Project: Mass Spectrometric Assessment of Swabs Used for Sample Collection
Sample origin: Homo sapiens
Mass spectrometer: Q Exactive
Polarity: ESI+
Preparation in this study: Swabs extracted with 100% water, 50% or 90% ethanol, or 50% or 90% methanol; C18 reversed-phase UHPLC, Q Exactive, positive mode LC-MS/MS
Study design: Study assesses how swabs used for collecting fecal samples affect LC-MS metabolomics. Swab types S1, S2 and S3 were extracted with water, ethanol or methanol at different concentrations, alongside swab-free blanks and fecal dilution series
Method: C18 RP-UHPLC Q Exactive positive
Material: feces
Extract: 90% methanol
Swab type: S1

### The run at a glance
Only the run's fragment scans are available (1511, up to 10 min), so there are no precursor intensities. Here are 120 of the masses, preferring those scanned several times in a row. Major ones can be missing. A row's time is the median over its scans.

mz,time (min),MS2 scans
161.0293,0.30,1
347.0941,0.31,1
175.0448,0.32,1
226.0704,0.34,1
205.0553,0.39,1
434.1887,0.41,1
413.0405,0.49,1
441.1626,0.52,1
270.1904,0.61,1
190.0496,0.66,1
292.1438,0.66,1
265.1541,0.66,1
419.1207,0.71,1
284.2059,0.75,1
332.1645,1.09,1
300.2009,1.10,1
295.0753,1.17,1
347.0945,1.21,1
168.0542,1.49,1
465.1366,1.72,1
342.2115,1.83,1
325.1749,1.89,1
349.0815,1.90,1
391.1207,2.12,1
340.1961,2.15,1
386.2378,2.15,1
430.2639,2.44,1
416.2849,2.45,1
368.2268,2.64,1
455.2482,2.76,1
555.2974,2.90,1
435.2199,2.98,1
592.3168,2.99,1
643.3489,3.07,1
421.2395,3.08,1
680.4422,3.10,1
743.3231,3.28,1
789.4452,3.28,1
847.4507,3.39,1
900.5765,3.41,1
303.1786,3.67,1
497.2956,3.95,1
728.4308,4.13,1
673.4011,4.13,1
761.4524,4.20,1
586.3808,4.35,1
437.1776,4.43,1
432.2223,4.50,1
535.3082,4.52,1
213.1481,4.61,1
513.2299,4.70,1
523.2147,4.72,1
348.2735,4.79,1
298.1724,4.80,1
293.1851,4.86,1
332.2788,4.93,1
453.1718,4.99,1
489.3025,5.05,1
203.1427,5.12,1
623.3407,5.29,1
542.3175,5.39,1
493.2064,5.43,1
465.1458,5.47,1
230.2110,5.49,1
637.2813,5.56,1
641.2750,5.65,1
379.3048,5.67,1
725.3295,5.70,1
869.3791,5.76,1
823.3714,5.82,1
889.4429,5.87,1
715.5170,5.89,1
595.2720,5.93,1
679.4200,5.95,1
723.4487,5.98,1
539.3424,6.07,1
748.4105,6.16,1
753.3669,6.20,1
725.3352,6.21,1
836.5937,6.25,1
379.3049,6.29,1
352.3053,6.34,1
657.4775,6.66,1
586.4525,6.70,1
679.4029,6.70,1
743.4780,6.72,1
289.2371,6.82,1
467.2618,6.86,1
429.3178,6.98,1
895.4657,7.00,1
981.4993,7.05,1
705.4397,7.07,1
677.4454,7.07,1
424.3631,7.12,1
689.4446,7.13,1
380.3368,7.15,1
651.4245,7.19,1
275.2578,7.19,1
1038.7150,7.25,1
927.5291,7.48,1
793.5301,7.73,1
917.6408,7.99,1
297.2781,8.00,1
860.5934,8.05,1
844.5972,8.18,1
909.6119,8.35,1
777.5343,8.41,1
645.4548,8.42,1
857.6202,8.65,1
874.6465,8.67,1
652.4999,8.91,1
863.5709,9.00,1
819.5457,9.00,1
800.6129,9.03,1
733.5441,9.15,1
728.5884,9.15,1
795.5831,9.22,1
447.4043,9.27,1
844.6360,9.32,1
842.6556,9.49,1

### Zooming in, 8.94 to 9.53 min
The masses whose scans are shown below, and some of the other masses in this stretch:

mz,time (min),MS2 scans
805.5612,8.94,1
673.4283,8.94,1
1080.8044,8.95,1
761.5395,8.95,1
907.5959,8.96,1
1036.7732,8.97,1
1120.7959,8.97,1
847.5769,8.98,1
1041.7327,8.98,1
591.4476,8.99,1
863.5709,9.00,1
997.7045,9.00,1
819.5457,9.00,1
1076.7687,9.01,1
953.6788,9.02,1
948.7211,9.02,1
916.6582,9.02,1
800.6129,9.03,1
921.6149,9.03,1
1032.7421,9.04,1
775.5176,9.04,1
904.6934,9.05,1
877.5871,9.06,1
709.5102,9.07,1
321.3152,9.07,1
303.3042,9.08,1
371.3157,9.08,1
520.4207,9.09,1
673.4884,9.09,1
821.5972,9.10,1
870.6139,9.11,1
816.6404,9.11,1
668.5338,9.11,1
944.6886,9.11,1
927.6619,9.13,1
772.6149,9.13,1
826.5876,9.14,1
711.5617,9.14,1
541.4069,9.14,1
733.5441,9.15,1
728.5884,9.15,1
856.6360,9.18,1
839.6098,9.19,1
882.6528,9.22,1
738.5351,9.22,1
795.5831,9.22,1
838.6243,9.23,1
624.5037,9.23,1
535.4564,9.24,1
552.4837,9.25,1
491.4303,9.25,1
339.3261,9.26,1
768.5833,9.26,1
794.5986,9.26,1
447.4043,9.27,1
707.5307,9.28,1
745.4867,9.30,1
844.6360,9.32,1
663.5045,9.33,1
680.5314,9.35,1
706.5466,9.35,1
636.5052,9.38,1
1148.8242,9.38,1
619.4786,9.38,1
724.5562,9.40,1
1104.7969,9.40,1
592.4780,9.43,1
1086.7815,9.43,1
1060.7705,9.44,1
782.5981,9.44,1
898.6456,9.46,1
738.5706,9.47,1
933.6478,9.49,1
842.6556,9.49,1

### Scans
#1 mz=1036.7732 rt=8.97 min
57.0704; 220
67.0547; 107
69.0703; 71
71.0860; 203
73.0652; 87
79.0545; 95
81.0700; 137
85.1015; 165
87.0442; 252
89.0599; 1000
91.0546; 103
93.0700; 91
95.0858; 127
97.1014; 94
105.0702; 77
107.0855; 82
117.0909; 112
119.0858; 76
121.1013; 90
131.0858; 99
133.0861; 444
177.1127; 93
Small ions: 89.0599 C4H9O2+, 87.0442 C4H7O2+, 85.1015 C6H13+, 71.0860 C5H11+, 57.0704 C4H9+.

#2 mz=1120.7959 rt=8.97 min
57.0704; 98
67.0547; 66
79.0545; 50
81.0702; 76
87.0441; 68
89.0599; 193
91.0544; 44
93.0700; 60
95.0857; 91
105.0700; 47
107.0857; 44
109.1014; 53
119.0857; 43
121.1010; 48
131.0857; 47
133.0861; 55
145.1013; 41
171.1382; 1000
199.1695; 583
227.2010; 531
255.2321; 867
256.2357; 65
Small ions: 171.1382 C10H19O2+, 95.0857 C7H11+, 89.0599 C4H9O2+, 81.0702 C6H9+, 57.0704 C4H9+.

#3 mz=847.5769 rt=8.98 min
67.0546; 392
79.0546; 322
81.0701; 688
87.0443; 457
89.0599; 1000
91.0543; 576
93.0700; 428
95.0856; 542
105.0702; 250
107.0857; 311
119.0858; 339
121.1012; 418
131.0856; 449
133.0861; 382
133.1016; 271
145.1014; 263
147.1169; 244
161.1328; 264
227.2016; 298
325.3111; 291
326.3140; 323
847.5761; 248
Small ions: 95.0856 C7H11+, 91.0543 C7H7+, 89.0599 C4H9O2+, 87.0443 C4H7O2+, 81.0701 C6H9+.

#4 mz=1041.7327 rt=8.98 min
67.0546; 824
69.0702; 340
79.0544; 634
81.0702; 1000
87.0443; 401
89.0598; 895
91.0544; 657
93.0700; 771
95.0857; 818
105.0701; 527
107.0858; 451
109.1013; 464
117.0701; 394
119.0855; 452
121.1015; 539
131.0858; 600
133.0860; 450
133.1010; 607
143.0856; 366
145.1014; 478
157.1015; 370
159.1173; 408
Small ions: 95.0857 C7H11+, 93.0700 C7H9+, 89.0598 C4H9O2+, 81.0702 C6H9+, 67.0546 C5H7+.

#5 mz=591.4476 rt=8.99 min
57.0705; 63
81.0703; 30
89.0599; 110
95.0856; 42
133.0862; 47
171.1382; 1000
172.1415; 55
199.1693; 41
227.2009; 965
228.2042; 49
Peaks explained: 227.2009 C14H27O2+, 171.1382 C10H19O2+, 57.0705 C4H9+. [M+H]+ of C32H62O9; probably CCCCCCCCCCCC(=O)OCCOCCOCCOCCOCCOCCOC(=O)CCCCCCC or a near isomer. Estimated probability 0.72.

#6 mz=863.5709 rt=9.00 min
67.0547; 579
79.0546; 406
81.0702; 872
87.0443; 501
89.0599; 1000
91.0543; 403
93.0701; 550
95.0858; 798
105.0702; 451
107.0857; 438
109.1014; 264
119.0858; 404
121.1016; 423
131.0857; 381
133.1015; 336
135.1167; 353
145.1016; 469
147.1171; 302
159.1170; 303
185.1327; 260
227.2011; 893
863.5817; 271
Small ions: 95.0858 C7H11+, 93.0701 C7H9+, 89.0599 C4H9O2+, 81.0702 C6H9+, 67.0547 C5H7+.

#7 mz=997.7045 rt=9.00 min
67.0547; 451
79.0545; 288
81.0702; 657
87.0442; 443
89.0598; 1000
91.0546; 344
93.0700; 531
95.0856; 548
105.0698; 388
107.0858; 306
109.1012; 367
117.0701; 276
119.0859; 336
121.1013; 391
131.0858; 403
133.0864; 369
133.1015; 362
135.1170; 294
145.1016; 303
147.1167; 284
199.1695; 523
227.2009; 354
Small ions: 95.0856 C7H11+, 93.0700 C7H9+, 89.0598 C4H9O2+, 81.0702 C6H9+, 67.0547 C5H7+.

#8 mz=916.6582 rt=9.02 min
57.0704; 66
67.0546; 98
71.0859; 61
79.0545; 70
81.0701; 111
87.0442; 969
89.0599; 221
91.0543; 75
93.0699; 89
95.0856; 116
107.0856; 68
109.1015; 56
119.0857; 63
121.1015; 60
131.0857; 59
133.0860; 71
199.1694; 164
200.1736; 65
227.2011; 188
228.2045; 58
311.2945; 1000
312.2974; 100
Assigned ions: 311.2945 C20H39O2+, 227.2011 C14H27O2+, 89.0599 C4H9O2+, 87.0442 C4H7O2+. Likely formula C46H90O16 ([M+NH4]+, ion C46H94NO16+). Estimated probability 0.82.
Candidates for C46H90O16 [M+NH4]+, with the chance of each: CCCCCCCCCCCCCCCCCC(=O)OCCOCCOCCOCCOCCOCCOCCOCCOCCOCCOCCOCCOCCOC(C)=O (in silico): 0.14 | CCCCCCCCCCCCCCCCCC(=O)OCCOCCOCCOCCOCCOCCOCCOCCOCCOCCOCCOCCOCCC(=O)OC: 0.07 | not listed: 0.79

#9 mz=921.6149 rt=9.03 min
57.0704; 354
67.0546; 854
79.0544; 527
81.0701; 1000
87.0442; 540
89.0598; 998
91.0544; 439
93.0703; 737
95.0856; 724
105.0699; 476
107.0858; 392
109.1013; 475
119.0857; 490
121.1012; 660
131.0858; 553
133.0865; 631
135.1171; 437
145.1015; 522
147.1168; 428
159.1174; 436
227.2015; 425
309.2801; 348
Appears at about the same time as scan 8, and together they fit one molecule, C46H90O16, as [M+NH4]+ there and [M+Na]+ here. So this ion is probably C46H90NaO16+.

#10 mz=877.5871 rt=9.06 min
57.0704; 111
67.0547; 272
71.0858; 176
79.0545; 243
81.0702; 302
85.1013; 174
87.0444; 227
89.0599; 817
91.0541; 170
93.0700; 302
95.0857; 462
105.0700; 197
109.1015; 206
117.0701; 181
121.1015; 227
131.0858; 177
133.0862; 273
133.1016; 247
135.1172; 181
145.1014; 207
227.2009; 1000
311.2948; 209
Small ions: 95.0857 C7H11+, 93.0700 C7H9+, 89.0599 C4H9O2+, 81.0702 C6H9+, 67.0547 C5H7+.

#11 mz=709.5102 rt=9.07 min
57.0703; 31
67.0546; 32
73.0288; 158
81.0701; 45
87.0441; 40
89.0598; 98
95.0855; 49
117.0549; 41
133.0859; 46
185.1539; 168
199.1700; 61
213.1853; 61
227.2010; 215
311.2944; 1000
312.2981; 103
Small ions: 89.0598 C4H9O2+, 73.0288 C3H5O2+. Candidate ion formulas, none certain: C38H69N4O8+, score 0.26.

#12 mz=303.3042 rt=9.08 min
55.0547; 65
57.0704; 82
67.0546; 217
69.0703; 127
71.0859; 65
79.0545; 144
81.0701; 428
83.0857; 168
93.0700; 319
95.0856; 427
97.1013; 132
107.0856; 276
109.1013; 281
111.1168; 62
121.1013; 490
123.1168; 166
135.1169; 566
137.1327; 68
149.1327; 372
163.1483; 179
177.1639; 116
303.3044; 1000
Assigned product ions: 135.1169 C10H15+, 121.1013 C9H13+, 95.0856 C7H11+, 81.0701 C6H9+. Ion formula C22H39+; adduct and structure open. May be an in-source fragment. Estimated probability 0.98.

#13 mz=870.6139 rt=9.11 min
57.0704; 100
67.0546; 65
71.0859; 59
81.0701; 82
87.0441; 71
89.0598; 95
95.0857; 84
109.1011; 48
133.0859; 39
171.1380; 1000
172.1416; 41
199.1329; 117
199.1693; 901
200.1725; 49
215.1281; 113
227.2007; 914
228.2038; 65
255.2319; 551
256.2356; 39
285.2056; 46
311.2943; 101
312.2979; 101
Small ions: 171.1380 C10H19O2+, 95.0857 C7H11+, 89.0598 C4H9O2+, 81.0701 C6H9+, 57.0704 C4H9+.

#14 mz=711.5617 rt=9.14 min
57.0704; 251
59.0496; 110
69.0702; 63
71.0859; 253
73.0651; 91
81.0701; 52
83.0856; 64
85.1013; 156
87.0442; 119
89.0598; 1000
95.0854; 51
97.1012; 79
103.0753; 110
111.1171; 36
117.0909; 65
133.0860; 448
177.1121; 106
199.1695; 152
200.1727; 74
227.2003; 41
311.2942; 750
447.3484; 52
Fragments: 311.2942 C20H39O2+, 85.1013 C6H13+, 71.0859 C5H11+, 57.0704 C4H9+. Likely formula C38H78O11 ([M+H]+, ion C38H79O11+). Estimated probability 0.73. Class: Organooxygen compounds.
Candidates for C38H78O11 [M+H]+, with the chance of each: CCCCCCCCCCCCCCCCCCOCCOCCOCCOCCOCCOCCOCCOCCOCCOCCO: 0.11 | CCCCCCCCCCCCCCOCC(C)OCC(C)OCC(C)OCC(C)OCCOCCOCCOCCOCCOCCO: 0.10 | CCCCCCCCCCCCCCCOCC(C)OCC(C)OCC(C)OCCOCCOCCOCCOCCOCCOCCO: 0.04 | not listed: 0.75

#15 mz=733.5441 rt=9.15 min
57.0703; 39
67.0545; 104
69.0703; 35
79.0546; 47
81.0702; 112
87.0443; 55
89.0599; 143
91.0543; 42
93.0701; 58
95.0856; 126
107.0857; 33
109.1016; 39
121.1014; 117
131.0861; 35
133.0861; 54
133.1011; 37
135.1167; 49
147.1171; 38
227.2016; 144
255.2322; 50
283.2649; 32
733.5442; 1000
Comes out with scan 14, and the two masses fit one molecule, C38H78O11, as [M+H]+ there and [M+Na]+ here. Tentatively CCCCCCCCCCCCCCCCCCOCCOCCOCCOCCOCCOCCOCCOCCOCCOCCO or a related isomer (C38H78O11, [M+Na]+). Estimated probability 0.63. Class: Organooxygen compounds. This ion alone may not settle the call.

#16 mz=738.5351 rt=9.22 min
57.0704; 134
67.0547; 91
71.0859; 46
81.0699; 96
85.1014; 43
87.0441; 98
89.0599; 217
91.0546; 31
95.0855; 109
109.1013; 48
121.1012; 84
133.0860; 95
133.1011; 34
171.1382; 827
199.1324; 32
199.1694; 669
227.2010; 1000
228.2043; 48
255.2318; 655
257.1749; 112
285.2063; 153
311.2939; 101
Fragments: 227.2010 C14H27O2+, 199.1694 C12H23O2+, 171.1382 C10H19O2+. Best ion formula, uncertain: C38H76NO12+. Estimated probability 0.51.

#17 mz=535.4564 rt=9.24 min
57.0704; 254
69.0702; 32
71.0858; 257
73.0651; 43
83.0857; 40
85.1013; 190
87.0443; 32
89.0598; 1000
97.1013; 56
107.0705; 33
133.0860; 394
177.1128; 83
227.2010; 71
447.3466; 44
Assigned product ions: 227.2010 C14H27O2+, 85.1013 C6H13+, 71.0858 C5H11+, 57.0704 C4H9+. Likely formula C30H62O7 ([M+H]+, ion C30H63O7+). Estimated probability 0.99. Class: Organooxygen compounds.
Candidates for C30H62O7 [M+H]+, with the chance of each: CCCCCCCCCCCCCCCCCCOCCOCCOCCOCCOCCOCCO: 0.50 | not listed: 0.50

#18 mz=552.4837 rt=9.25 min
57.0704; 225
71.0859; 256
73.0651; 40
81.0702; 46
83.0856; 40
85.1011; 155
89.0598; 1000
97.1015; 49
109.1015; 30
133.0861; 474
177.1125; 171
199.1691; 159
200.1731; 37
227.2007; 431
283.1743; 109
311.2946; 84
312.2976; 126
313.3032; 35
Appears at about the same time as scan 17, and together they fit one molecule, C30H62O7, as [M+H]+ there and [M+NH4]+ here. Assigned ions: 227.2007 C14H27O2+, 71.0859 C5H11+. Tentatively CCCCCCCCCCCCCCCCCCOCCOCCOCCOCCOCCOCCO or a related isomer (C30H62O7, [M+NH4]+). Estimated probability 0.63. Class: Organooxygen compounds.

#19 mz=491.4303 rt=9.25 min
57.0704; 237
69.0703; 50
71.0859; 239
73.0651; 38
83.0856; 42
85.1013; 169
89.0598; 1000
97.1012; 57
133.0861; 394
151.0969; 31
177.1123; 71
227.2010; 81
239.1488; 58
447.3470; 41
Fragment formulas: 239.1488 C10H23O6+, 227.2010 C14H27O2+, 97.1012 C7H13+, 85.1013 C6H13+, 71.0859 C5H11+, 57.0704 C4H9+. Likely formula C28H58O6 ([M+H]+, ion C28H59O6+). Estimated probability 0.98. Class: Organooxygen compounds.

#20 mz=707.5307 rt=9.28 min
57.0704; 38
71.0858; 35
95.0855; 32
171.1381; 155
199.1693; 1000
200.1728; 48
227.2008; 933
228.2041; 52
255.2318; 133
Peaks explained: 255.2318 C16H31O2+, 227.2008 C14H27O2+, 199.1693 C12H23O2+, 171.1381 C10H19O2+. [M+H]+ of C38H74O11; probably CCCCCCCCCCCC(=O)OCCOCCOCCOCCOCCOCCOCCOCCOC(=O)CCCCCCCCC or a near isomer. Estimated probability 0.74. Class: Glycerolipids.

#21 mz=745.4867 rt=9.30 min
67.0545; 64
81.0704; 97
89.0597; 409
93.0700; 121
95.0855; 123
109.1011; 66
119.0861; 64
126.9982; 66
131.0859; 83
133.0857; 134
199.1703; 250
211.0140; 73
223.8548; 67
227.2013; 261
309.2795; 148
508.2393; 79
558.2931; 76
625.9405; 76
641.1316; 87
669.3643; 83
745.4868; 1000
Comes out with scan 20, and together they fit one molecule, C38H74O11, as [M+H]+ there and [M+K]+ here. Without that clue: Small ions: 109.1011 C8H13+, 95.0855 C7H11+, 93.0700 C7H9+, 89.0597 C4H9O2+, 81.0704 C6H9+.

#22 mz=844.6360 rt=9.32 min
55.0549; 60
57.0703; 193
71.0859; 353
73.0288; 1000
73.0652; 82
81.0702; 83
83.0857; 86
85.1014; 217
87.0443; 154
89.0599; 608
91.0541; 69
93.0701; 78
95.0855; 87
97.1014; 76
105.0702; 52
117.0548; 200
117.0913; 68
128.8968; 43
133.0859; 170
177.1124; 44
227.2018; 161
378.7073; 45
Small ions: 117.0548 C5H9O3+, 89.0599 C4H9O2+, 85.1014 C6H13+, 73.0288 C3H5O2+, 71.0859 C5H11+.

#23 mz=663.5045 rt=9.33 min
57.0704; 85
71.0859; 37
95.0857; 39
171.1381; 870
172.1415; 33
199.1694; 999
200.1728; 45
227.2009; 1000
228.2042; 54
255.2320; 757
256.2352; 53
Best ion formula, uncertain: C36H71O10+. This ion alone may not settle the call. Estimated probability 0.81.

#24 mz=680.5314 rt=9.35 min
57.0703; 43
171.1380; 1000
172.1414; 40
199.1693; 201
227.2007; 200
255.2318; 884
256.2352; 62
Fragments: 255.2318 C16H31O2+, 227.2007 C14H27O2+, 199.1693 C12H23O2+, 171.1380 C10H19O2+. Likely formula C36H70O10 ([M+NH4]+, ion C36H74NO10+). Estimated probability 0.98.
Candidates for C36H70O10 [M+NH4]+, with the chance of each: CCCCCCCCCCCCCC(=O)OCCOCCOCCOCCOCCOCCOCCOC(=O)CCCCCCC (in silico): 0.20 | not listed: 0.80

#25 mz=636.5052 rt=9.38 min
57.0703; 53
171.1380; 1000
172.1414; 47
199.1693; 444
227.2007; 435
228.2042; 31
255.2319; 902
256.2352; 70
Fragments: 255.2319 C16H31O2+, 227.2007 C14H27O2+, 199.1693 C12H23O2+, 171.1380 C10H19O2+, 57.0703 C4H9+. Likely formula C34H66O9 ([M+NH4]+, ion C34H70NO9+). Estimated probability 0.98.
Candidates for C34H66O9 [M+NH4]+, with the chance of each: CCCCCCCCCCCCCC(=O)OCCOCCOCCOCCOCCOCCOC(=O)CCCCCCC (in silico): 0.20 | CCCCCCCCCCCC(=O)OCCOCCOCCOCCOCCOCCOC(=O)CCCCCCCCC: 0.03 | not listed: 0.77

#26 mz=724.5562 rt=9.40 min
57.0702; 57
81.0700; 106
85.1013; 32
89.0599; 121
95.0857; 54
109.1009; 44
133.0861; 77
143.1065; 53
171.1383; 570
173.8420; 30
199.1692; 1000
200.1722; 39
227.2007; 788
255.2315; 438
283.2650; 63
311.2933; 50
Fragment formulas: 255.2315 C16H31O2+, 227.2007 C14H27O2+, 199.1692 C12H23O2+, 171.1383 C10H19O2+, 81.0700 C6H9+, 57.0702 C4H9+. Tentatively CCCCCCCCCCCC(=O)OCCOCCOCCOCCOCCOCCOCCOCCOC(=O)CCCCCCCCC or a related isomer (C38H74O11, [M+NH4]+). Estimated probability 0.54.

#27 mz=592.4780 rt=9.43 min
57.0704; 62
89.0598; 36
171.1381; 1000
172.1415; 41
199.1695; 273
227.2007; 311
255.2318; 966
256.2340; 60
Fragments: 255.2318 C16H31O2+, 227.2007 C14H27O2+, 199.1695 C12H23O2+, 171.1381 C10H19O2+, 57.0704 C4H9+. Likely formula C32H62O8 ([M+NH4]+, ion C32H66NO8+). Estimated probability 0.95. Class: Glycerolipids.
Candidates for C32H62O8 [M+NH4]+, with the chance of each: CCCCCCCCCCCCCC(=O)OCCOCCOCCOCCOCCOC(=O)CCCCCCC (in silico): 0.20 | CCCCCCCCCCCC(=O)OCCOCCOCCOCCOCCOC(=O)CCCCCCCCC: 0.04 | not listed: 0.76

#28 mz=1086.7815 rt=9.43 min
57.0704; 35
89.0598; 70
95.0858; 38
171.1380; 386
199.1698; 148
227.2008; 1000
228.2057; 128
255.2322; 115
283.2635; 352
Small ions: 171.1380 C10H19O2+, 89.0598 C4H9O2+.

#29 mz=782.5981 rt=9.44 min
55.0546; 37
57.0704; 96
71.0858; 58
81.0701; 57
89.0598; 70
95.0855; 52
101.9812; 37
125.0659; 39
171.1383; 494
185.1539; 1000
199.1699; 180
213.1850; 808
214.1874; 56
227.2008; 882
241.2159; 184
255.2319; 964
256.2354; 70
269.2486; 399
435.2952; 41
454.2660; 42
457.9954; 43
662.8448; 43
Small ions: 171.1383 C10H19O2+, 89.0598 C4H9O2+, 81.0701 C6H9+, 71.0858 C5H11+, 57.0704 C4H9+.

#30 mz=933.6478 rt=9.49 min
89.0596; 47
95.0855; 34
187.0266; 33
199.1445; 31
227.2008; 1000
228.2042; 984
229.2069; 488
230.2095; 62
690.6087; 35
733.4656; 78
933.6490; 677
Fragments: 227.2008 C14H27O2+, 89.0596 C4H9O2+. Tentatively CCCCCCCCCCCC(=O)OCCOCCOCCOCCOCCOCCOCCOCCOCCOCCOCCOCCOC(=O)CCCCCCCCCCC or a related isomer (C48H94O15, [M+Na]+).

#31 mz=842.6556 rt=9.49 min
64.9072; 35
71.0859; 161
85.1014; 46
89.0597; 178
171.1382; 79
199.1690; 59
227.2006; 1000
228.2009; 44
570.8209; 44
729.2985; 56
Likely formula C44H88O13 ([M+NH4]+, ion C44H92NO13+). Estimated probability 0.94. Class: Fatty Acyls.
Candidates for C44H88O13 [M+NH4]+, with the chance of each: CCCCCCCCCCCC(=O)OCCOCCOCCOCCOCCOCCOCCOCCOCCOCCOCCOCCCCCCCCCC: 0.50 | not listed: 0.50

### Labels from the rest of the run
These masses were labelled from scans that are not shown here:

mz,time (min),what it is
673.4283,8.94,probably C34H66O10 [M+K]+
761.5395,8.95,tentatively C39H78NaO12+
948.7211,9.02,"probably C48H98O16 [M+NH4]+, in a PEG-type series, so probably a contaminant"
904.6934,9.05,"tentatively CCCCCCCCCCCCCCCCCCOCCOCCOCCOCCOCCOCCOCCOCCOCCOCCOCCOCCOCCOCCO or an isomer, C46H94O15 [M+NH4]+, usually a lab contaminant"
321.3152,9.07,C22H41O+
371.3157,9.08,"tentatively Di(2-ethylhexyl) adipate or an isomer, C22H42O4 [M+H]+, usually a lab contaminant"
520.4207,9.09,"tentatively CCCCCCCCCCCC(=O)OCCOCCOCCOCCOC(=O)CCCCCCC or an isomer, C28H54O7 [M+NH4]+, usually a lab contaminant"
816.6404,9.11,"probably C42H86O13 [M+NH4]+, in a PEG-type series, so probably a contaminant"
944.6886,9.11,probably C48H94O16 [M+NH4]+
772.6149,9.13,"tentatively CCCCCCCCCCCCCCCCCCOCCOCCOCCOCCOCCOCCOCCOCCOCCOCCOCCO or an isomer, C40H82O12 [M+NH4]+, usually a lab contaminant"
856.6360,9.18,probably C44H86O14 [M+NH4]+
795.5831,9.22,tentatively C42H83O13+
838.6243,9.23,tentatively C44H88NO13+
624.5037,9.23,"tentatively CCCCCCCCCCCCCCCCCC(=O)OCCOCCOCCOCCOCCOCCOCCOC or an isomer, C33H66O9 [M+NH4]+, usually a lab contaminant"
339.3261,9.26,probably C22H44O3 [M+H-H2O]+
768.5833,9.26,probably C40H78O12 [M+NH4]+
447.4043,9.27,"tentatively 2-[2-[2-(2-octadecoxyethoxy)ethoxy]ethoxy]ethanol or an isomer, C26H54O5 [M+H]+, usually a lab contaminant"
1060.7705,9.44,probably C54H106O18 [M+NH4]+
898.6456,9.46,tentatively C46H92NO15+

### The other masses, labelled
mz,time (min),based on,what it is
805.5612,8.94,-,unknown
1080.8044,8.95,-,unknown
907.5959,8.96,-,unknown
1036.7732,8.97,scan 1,unknown
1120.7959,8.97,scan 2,unknown
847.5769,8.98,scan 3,unknown
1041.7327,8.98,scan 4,unknown
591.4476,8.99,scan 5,"likely CCCCCCCCCCCC(=O)OCCOCCOCCOCCOCCOCCOC(=O)CCCCCCC or an isomer, C32H62O9 [M+H]+, usually a lab contaminant"
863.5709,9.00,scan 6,unknown
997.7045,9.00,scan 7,unknown
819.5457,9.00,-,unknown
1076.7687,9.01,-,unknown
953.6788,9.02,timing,"probably [M+Na]+ of the molecule that gives 948.7211 (C48H98O16), in a PEG-type series, so probably a contaminant"
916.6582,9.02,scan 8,probably C46H90O16 [M+NH4]+
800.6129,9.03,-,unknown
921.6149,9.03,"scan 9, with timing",probably [M+Na]+ of the molecule that gives 916.6582 (C46H90O16)
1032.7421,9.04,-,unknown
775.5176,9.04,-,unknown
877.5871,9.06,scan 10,unknown
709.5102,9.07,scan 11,unknown
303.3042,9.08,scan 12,C22H39+
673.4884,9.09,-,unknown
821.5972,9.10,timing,"probably [M+Na]+ of the molecule that gives 816.6404 (C42H86O13), in a PEG-type series, so probably a contaminant"
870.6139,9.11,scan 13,unknown
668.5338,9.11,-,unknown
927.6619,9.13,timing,probably [M+H]+ of the molecule that gives 944.6886 (C48H94O16)
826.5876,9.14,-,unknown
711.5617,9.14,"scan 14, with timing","probably [M+H]+ of the molecule that gives 733.5441 (C38H78O11), usually a lab contaminant"
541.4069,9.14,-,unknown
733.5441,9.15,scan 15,"tentatively CCCCCCCCCCCCCCCCCCOCCOCCOCCOCCOCCOCCOCCOCCOCCOCCO or an isomer, C38H78O11 [M+Na]+, usually a lab contaminant"
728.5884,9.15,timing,"probably [M+NH4]+ of the molecule that gives 733.5441 (C38H78O11), usually a lab contaminant"
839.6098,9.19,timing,probably [M+H]+ of the molecule that gives 856.6360 (C44H86O14)
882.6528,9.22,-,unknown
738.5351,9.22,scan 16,tentatively C38H76NO12+
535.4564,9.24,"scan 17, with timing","probably [M+H]+ of the molecule that gives 552.4837 (tentatively CCCCCCCCCCCCCCCCCCOCCOCCOCCOCCOCCOCCO or an isomer), usually a lab contaminant"
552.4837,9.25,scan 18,"tentatively CCCCCCCCCCCCCCCCCCOCCOCCOCCOCCOCCOCCO or an isomer, C30H62O7 [M+NH4]+, usually a lab contaminant"
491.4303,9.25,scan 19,probably C28H58O6 [M+H]+
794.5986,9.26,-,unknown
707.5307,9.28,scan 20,"likely CCCCCCCCCCCC(=O)OCCOCCOCCOCCOCCOCCOCCOCCOC(=O)CCCCCCCCC or an isomer, C38H74O11 [M+H]+, usually a lab contaminant"
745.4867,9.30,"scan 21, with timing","probably [M+K]+ of the molecule that gives 707.5307 (C38H74O11), usually a lab contaminant"
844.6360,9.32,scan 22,unknown
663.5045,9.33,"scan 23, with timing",probably [M+H]+ of the molecule that gives 680.5314 (C36H70O10)
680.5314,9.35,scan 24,probably C36H70O10 [M+NH4]+
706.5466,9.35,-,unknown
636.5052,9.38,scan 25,probably C34H66O9 [M+NH4]+
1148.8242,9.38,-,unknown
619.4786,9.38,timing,probably [M+H]+ of the molecule that gives 636.5052 (C34H66O9)
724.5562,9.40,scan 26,"tentatively CCCCCCCCCCCC(=O)OCCOCCOCCOCCOCCOCCOCCOCCOC(=O)CCCCCCCCC or an isomer, C38H74O11 [M+NH4]+, usually a lab contaminant"
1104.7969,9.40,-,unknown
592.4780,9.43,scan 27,probably C32H62O8 [M+NH4]+
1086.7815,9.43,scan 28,unknown
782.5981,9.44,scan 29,unknown
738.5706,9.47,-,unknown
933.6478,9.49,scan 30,"tentatively CCCCCCCCCCCC(=O)OCCOCCOCCOCCOCCOCCOCCOCCOCCOCCOCCOCCOC(=O)CCCCCCCCCCC or an isomer, C48H94O15 [M+Na]+, usually a lab contaminant"
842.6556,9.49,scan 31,probably C44H88O13 [M+NH4]+

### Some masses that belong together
- At 9.02 min, 2 masses probably come from one molecule, C48H98O16, in a PEG-type series, so probably a contaminant: 948.7211 [M+NH4]+ and 953.6788 [M+Na]+.
- At 9.02 min, 2 masses probably come from one molecule, C46H90O16: 916.6582 [M+NH4]+ and 921.6149 [M+Na]+.
- At 9.11 min, 2 masses probably come from one molecule, C42H86O13, in a PEG-type series, so probably a contaminant: 816.6404 [M+NH4]+ and 821.5972 [M+Na]+.
- At 9.11 min, 2 masses probably come from one molecule, C48H94O16: 944.6886 [M+NH4]+ and 927.6619 [M+H]+.
- At 9.15 min, 3 masses probably come from one molecule, tentatively CCCCCCCCCCCCCCCCCCOCCOCCOCCOCCOCCOCCOCCOCCOCCOCCO or an isomer (C38H78O11), usually a lab contaminant: 733.5441 [M+Na]+, 711.5617 [M+H]+ and 728.5884 [M+NH4]+.
- At 9.18 min, 2 masses probably come from one molecule, C44H86O14: 856.6360 [M+NH4]+ and 839.6098 [M+H]+.
- At 9.25 min, 2 masses probably come from one molecule, tentatively CCCCCCCCCCCCCCCCCCOCCOCCOCCOCCOCCOCCO or an isomer (C30H62O7), usually a lab contaminant: 552.4837 [M+NH4]+ and 535.4564 [M+H]+.
- At 9.28 min, 2 masses probably come from one molecule, likely CCCCCCCCCCCC(=O)OCCOCCOCCOCCOCCOCCOCCOCCOC(=O)CCCCCCCCC or an isomer (C38H74O11), usually a lab contaminant: 707.5307 [M+H]+ and 745.4867 [M+K]+.
- At 9.35 min, 2 masses probably come from one molecule, C36H70O10: 680.5314 [M+NH4]+ and 663.5045 [M+H]+.
- At 9.38 min, 2 masses probably come from one molecule, C34H66O9: 636.5052 [M+NH4]+ and 619.4786 [M+H]+.